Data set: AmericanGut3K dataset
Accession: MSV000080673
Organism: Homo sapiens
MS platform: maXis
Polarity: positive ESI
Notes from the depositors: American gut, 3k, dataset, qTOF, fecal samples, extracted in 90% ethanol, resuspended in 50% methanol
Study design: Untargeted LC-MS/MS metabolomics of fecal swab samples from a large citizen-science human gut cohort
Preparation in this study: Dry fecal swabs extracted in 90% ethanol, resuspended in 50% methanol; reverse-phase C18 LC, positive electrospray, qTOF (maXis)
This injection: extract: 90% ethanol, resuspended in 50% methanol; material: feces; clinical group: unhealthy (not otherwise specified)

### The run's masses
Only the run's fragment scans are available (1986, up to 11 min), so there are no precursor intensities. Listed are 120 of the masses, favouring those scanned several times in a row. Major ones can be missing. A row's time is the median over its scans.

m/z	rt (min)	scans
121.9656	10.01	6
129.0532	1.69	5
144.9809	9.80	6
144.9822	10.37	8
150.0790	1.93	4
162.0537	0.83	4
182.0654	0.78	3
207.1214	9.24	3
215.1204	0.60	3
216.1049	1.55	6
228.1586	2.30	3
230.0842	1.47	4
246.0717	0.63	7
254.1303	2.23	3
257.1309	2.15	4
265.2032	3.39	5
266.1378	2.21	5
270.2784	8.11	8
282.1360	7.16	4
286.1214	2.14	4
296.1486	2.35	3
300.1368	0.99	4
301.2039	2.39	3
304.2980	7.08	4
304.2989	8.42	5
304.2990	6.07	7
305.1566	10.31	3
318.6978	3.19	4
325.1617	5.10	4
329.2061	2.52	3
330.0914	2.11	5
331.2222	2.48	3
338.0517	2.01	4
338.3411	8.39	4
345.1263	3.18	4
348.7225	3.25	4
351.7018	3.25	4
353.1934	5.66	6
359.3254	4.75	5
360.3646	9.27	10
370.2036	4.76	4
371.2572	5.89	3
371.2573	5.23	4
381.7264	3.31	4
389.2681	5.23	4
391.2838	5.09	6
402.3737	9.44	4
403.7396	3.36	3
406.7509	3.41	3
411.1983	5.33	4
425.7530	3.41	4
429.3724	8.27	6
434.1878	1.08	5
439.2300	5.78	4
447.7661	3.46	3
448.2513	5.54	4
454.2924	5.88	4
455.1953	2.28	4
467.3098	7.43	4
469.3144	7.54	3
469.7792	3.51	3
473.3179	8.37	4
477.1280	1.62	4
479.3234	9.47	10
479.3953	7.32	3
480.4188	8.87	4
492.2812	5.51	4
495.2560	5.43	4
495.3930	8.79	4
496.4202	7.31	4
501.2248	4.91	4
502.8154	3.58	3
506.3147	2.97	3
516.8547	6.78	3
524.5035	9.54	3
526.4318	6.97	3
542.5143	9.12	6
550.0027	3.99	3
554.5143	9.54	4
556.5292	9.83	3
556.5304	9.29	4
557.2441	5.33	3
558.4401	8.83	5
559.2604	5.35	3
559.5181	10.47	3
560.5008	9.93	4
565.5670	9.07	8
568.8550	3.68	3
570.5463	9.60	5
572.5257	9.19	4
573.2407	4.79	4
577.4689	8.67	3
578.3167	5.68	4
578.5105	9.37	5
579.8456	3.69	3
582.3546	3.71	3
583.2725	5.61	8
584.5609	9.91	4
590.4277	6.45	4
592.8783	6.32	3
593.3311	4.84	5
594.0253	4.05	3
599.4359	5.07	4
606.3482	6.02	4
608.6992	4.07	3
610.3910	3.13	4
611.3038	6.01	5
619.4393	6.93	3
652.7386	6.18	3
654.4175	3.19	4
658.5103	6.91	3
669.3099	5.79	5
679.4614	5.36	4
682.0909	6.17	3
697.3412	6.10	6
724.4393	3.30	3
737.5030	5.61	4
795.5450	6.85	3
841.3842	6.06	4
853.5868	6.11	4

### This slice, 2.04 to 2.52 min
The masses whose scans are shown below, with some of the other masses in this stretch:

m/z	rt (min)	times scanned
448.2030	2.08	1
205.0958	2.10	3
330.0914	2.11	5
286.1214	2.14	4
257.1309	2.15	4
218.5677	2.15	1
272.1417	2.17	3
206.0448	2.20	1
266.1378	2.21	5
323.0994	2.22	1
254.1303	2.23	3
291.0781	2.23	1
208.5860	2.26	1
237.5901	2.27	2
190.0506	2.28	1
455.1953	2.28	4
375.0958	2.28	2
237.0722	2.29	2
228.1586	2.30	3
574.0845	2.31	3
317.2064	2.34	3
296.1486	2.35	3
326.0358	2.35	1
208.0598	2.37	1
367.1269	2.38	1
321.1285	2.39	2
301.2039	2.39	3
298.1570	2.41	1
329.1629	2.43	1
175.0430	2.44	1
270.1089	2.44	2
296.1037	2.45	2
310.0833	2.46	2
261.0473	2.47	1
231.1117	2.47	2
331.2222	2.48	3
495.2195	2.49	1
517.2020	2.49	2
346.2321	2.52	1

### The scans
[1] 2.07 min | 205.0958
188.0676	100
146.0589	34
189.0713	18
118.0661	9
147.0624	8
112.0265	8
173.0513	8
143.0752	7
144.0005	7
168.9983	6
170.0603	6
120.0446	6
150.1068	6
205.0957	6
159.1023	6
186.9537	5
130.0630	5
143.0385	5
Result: Ion formula C11H13N2O2+; adduct and structure open. This scan alone may not settle the call.

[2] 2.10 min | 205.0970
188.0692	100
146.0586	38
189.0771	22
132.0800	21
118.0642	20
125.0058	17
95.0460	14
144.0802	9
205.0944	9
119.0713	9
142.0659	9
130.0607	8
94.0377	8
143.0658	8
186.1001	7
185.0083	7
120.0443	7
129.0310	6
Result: Ion C11H13N2O2+, likely [M+H]+ of C11H12N2O2; structure open.
Peak formulas, by exact mass:
- 118.0642 C8H8N+ (C3H5NO2 lost)
- 120.0443 C7H6NO+ (C4H7NO lost)
- 132.0800 C9H10N+ (C2H3NO2 lost)
- 142.0659 C10H8N+ (CH5NO2 lost)
- 144.0802 C10H10N+ (CH3NO2 lost)
- 188.0692 C11H10NO2+ (NH3 lost)
- 189.0771 C11H11NO2+•
- 205.0944 C11H13N2O2+ precursor
Ranked candidates for C11H12N2O2 [M+H]+:
- 2-(1H-indol-3-ylmethylamino)acetic acid, O=C(O)CNCc1c[nH]c2ccccc12: 0.21
- Tryptophan, NC(Cc1c[nH]c2ccccc12)C(=O)O: 0.09
- none of these: 0.70

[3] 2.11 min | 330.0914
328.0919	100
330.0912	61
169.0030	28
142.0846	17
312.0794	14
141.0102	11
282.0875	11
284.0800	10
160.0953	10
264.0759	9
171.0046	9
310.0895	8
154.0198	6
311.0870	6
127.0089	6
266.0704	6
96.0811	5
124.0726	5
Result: Precursor loses H2O to 312.0794, CH4S to 282.0875. Small ions: 96.0811 C6H10N+. No confident formula. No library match.

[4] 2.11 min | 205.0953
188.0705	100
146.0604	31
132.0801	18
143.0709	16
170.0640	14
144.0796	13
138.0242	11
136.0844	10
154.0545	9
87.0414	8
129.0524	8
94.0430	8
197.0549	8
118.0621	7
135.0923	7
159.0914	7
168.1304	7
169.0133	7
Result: Small ions: 159.0914 C10H11N2+, 143.0709 C7H11O3+, 132.0801 C9H10N+. No confident formula. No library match.

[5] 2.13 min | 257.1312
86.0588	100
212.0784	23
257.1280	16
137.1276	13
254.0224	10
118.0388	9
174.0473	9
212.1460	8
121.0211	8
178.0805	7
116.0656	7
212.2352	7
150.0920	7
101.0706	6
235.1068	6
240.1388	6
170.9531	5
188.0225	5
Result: Small ions: 150.0920 C9H12NO+, 101.0706 C4H9N2O+. No confident formula. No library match.

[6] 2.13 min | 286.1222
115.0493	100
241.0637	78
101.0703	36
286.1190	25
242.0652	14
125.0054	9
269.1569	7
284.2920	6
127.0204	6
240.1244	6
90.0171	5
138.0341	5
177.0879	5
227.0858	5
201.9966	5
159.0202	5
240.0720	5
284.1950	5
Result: Precursor loses C2H7N to 241.0637. Small ions: 115.0493 C4H7N2O2+, 101.0703 C4H9N2O+. Candidate ion formulas, none certain: C12H20N3O3S+ 0.35. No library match.

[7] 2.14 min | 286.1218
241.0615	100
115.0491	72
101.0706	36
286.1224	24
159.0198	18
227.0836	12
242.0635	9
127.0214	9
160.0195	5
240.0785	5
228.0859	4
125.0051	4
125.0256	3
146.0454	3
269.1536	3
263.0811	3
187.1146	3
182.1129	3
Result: Small ions: 115.0491 C4H7N2O2+, 101.0706 C4H9N2O+. No confident formula. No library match.

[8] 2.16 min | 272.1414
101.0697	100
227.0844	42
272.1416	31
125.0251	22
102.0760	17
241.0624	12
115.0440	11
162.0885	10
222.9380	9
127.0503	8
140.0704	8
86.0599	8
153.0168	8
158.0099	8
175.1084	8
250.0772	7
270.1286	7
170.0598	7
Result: Small ions: 101.0697 C4H9N2O+, 86.0599 C4H8NO+. No confident formula. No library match.

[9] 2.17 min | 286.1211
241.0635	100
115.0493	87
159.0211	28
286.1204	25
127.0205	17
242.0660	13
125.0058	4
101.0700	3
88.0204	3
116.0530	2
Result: Best ion formula, uncertain: C12H20N3O3S+.
Peak formulas, by exact mass:
- 115.0493 C4H7N2O2+
- 125.0058 C6H5OS+
- 127.0205 C6H7OS+
- 159.0211 C5H7N2O2S+
- 241.0635 C10H13N2O3S+ (C2H7N lost)
- 286.1204 C12H20N3O3S+ precursor

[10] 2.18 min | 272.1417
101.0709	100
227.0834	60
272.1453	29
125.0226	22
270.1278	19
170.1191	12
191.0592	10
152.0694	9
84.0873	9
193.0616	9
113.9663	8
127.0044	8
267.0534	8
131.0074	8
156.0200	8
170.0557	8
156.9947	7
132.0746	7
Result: Precursor loses C2H7N to 227.0834. Small ions: 101.0709 C4H9N2O+. Candidate ion formulas, none certain: C12H22N3O2S+ 0.08. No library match.

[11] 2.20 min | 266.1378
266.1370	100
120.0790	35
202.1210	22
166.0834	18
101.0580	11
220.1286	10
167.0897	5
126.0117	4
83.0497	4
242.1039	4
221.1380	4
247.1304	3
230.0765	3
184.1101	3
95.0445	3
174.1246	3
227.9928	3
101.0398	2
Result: Best ion formula, uncertain: C14H20NO4+. This scan alone may not settle the call.

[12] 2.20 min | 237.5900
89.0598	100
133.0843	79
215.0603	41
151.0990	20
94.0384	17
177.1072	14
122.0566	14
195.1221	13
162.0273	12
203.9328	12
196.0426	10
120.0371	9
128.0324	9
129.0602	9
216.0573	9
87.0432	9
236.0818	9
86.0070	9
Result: No confident formula. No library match.

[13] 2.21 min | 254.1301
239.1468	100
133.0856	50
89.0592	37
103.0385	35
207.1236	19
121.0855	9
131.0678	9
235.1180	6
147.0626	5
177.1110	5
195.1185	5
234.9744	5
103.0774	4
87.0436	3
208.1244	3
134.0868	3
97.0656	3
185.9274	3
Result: No confident formula. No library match.

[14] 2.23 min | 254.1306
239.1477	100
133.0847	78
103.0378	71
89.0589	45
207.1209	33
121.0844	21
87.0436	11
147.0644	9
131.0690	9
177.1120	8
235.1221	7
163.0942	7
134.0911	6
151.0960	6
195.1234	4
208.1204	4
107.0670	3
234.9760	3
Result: No confident formula. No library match.

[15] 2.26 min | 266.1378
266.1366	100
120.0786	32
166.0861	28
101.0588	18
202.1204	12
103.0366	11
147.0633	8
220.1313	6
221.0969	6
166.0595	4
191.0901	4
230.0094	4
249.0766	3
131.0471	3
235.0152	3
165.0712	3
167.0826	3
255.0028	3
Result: Best ion formula, uncertain: C14H20NO4+. Likely class: Carboxylic acids and derivatives.
Peak formulas, by exact mass:
- 101.0588 C5H9O2+
- 166.0861 C9H12NO2+
- 220.1313 C13H18NO2+ (CH2O2 lost)
- 266.1366 C14H20NO4+ precursor

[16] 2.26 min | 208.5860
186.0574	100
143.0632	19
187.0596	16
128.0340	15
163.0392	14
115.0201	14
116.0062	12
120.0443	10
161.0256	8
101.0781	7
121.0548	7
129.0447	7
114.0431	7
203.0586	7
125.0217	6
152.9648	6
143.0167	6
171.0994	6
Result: No confident formula. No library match.

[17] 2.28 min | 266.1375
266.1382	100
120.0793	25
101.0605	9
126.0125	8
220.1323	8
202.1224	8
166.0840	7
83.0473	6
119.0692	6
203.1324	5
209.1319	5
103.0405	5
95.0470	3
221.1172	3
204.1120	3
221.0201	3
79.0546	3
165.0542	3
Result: Best ion formula, uncertain: C14H20NO4+. This scan alone may not settle the call.

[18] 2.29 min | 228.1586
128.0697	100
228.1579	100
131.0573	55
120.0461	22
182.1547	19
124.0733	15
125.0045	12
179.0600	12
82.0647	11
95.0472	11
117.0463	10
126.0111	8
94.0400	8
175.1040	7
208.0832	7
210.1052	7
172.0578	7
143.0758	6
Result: Ion C12H22NO3+, likely [M+H]+ of C12H21NO3; structure open.
Peak formulas, by exact mass:
- 82.0647 C5H8N+
- 128.0697 C6H10NO2+
- 182.1547 C11H20NO+ (CH2O2 lost)
- 228.1579 C12H22NO3+ precursor

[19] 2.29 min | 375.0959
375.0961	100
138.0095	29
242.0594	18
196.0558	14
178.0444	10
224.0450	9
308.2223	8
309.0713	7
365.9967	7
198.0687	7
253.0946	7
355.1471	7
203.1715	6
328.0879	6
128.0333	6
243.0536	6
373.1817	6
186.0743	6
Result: Precursor loses C5H8O4 to 243.0536. Small ions: 128.0333 C5H6NO3+. Candidate ion formulas, none certain: C19H14F3N2O3+ 0.39. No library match.

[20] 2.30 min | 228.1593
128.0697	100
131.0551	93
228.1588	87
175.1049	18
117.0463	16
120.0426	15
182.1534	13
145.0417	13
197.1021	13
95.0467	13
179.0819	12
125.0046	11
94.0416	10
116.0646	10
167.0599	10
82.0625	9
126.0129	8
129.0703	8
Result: Ion C12H22NO3+, likely [M+H]+ of C12H21NO3; structure open. Much of the strong signal is not assigned to this ion.

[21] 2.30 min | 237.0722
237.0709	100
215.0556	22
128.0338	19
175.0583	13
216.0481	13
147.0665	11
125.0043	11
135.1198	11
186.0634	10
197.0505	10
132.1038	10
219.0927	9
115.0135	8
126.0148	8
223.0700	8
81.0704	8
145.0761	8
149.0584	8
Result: Small ions: 128.0338 C5H6NO3+, 81.0704 C6H9+. No confident formula. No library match.

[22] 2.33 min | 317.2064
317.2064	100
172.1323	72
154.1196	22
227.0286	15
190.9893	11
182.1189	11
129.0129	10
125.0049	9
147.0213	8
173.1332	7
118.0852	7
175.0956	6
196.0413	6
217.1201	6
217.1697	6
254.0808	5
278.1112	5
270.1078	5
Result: Best ion formula, uncertain: C15H29N2O5+. This scan alone may not settle the call.

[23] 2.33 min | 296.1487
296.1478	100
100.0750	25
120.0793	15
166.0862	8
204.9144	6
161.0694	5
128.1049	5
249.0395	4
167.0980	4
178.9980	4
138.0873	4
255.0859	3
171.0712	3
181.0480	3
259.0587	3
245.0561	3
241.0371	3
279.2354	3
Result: Best ion formula, uncertain: C15H22NO5+.

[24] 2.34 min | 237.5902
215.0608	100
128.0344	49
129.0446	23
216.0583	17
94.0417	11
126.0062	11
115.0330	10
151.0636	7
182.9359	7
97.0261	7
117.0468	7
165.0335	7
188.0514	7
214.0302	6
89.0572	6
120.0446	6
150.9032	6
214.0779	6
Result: No confident formula. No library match.

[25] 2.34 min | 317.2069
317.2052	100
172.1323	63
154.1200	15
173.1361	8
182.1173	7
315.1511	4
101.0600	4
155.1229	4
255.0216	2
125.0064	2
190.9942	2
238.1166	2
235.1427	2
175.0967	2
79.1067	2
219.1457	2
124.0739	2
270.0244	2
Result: Small ions: 101.0600 C5H9O2+. Candidate ion formulas, none certain: C15H29N2O5+ 0.15. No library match.

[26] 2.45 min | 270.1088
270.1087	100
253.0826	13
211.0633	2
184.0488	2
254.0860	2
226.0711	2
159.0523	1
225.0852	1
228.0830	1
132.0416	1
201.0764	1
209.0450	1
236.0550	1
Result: [M+H]+ of C12H11N7O; best candidate, uncertain: 4-(2,4,7-triaminopteridin-6-yl)phenol, Nc1nc(N)c2nc(-c3ccc(O)cc3)c(N)nc2n1. Likely class: Pteridines and derivatives.
Peak formulas, by exact mass:
- 201.0764 C10H9N4O+ (C2H3N3 lost)
- 226.0711 C11H8N5O+ (CH4N2 lost)
- 253.0826 C12H9N6O+ (NH3 lost)
- 270.1087 C12H12N7O+ precursor
Ranked candidates for C12H11N7O [M+H]+:
- 4-(2,4,7-triaminopteridin-6-yl)phenol, Nc1nc(N)c2nc(-c3ccc(O)cc3)c(N)nc2n1: 0.54
- Nc1nc(N)c2nc(-c3cccc(O)c3)c(N)nc2n1 (in silico): 0.03
- none of these: 0.43

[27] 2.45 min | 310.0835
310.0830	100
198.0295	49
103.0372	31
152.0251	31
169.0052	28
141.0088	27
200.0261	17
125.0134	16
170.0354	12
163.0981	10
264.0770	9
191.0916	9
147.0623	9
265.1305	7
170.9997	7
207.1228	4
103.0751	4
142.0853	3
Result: Ion C15H17ClNO4+, likely [M+H]+ of C15H16ClNO4; structure open. This scan alone may not settle the call.
Peak formulas, by exact mass:
- 103.0751 C5H11O2+
- 142.0853 C7H12NO2+
- 152.0251 C8H7ClN+
- 163.0981 C10H13NO+•
- 169.0052 C8H6ClO2+
- 170.0354 C8H9ClNO+
- 200.0261 C12H7ClN+
- 264.0770 C14H15ClNO2+ (CH2O2 lost)
- 310.0830 C15H17ClNO4+ precursor
Ranked candidates for C15H16ClNO4 [M+H]+:
- O=C(O)CC1=CCCN(C(C(=O)O)c2ccccc2Cl)C1 (in silico): 0.10
- O=C(O)CC1=CCN(C(C(=O)O)c2ccccc2Cl)CC1 (in silico): 0.03
- none of these: 0.87

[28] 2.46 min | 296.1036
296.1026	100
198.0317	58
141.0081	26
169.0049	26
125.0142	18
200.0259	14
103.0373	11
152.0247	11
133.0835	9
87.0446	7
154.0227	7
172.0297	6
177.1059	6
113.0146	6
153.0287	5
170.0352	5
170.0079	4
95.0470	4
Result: Small ions: 87.0446 C4H7O2+. No confident formula. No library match.

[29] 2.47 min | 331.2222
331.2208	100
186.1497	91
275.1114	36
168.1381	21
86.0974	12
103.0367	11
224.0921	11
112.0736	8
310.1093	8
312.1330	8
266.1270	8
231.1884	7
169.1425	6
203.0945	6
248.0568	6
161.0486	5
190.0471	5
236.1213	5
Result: Best ion formula, uncertain: C16H31N2O5+. This scan alone may not settle the call.
Peak formulas, by exact mass:
- 168.1381 C10H18NO+
- 186.1497 C10H20NO2+
- 331.2208 C16H31N2O5+ precursor

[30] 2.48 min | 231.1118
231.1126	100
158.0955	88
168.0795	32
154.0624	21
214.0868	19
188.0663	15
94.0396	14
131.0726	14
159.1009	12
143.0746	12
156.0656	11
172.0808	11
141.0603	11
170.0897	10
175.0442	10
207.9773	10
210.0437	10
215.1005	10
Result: Ion C13H15N2O2+, likely [M+H]+ of C13H14N2O2; structure open.

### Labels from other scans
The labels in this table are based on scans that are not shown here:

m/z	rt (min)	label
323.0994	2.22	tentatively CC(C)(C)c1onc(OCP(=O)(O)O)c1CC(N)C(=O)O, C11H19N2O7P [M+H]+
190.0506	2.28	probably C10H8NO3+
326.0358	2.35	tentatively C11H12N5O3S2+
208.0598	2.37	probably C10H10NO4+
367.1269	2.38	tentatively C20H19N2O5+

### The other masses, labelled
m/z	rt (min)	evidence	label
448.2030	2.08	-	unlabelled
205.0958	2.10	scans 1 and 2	probably C11H12N2O2 [M+H]+
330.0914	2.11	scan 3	unlabelled
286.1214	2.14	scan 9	tentatively C12H20N3O3S+
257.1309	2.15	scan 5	unlabelled
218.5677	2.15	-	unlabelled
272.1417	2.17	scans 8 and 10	unlabelled
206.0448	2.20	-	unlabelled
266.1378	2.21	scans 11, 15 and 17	tentatively C14H20NO4+
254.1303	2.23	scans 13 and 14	unlabelled
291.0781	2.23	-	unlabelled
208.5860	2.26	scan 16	unlabelled
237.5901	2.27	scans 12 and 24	unlabelled
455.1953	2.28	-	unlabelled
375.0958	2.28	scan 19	unlabelled
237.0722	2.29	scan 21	unlabelled
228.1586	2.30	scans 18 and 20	probably C12H21NO3 [M+H]+
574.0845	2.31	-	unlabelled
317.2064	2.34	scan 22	tentatively C15H29N2O5+
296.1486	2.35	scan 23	tentatively C15H22NO5+
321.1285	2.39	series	likely a PEG-type polymer or detergent, one of a series 44.026 Da apart in neutral mass
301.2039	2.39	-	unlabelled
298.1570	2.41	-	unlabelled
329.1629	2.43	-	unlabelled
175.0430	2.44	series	likely a PEG-type polymer or detergent, one of a series 44.026 Da apart in neutral mass
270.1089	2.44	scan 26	tentatively 4-(2,4,7-triaminopteridin-6-yl)phenol, C12H11N7O [M+H]+
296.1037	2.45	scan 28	unlabelled
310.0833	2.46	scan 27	probably C15H16ClNO4 [M+H]+
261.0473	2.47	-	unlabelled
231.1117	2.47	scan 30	probably C13H14N2O2 [M+H]+
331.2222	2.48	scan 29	tentatively C16H31N2O5+
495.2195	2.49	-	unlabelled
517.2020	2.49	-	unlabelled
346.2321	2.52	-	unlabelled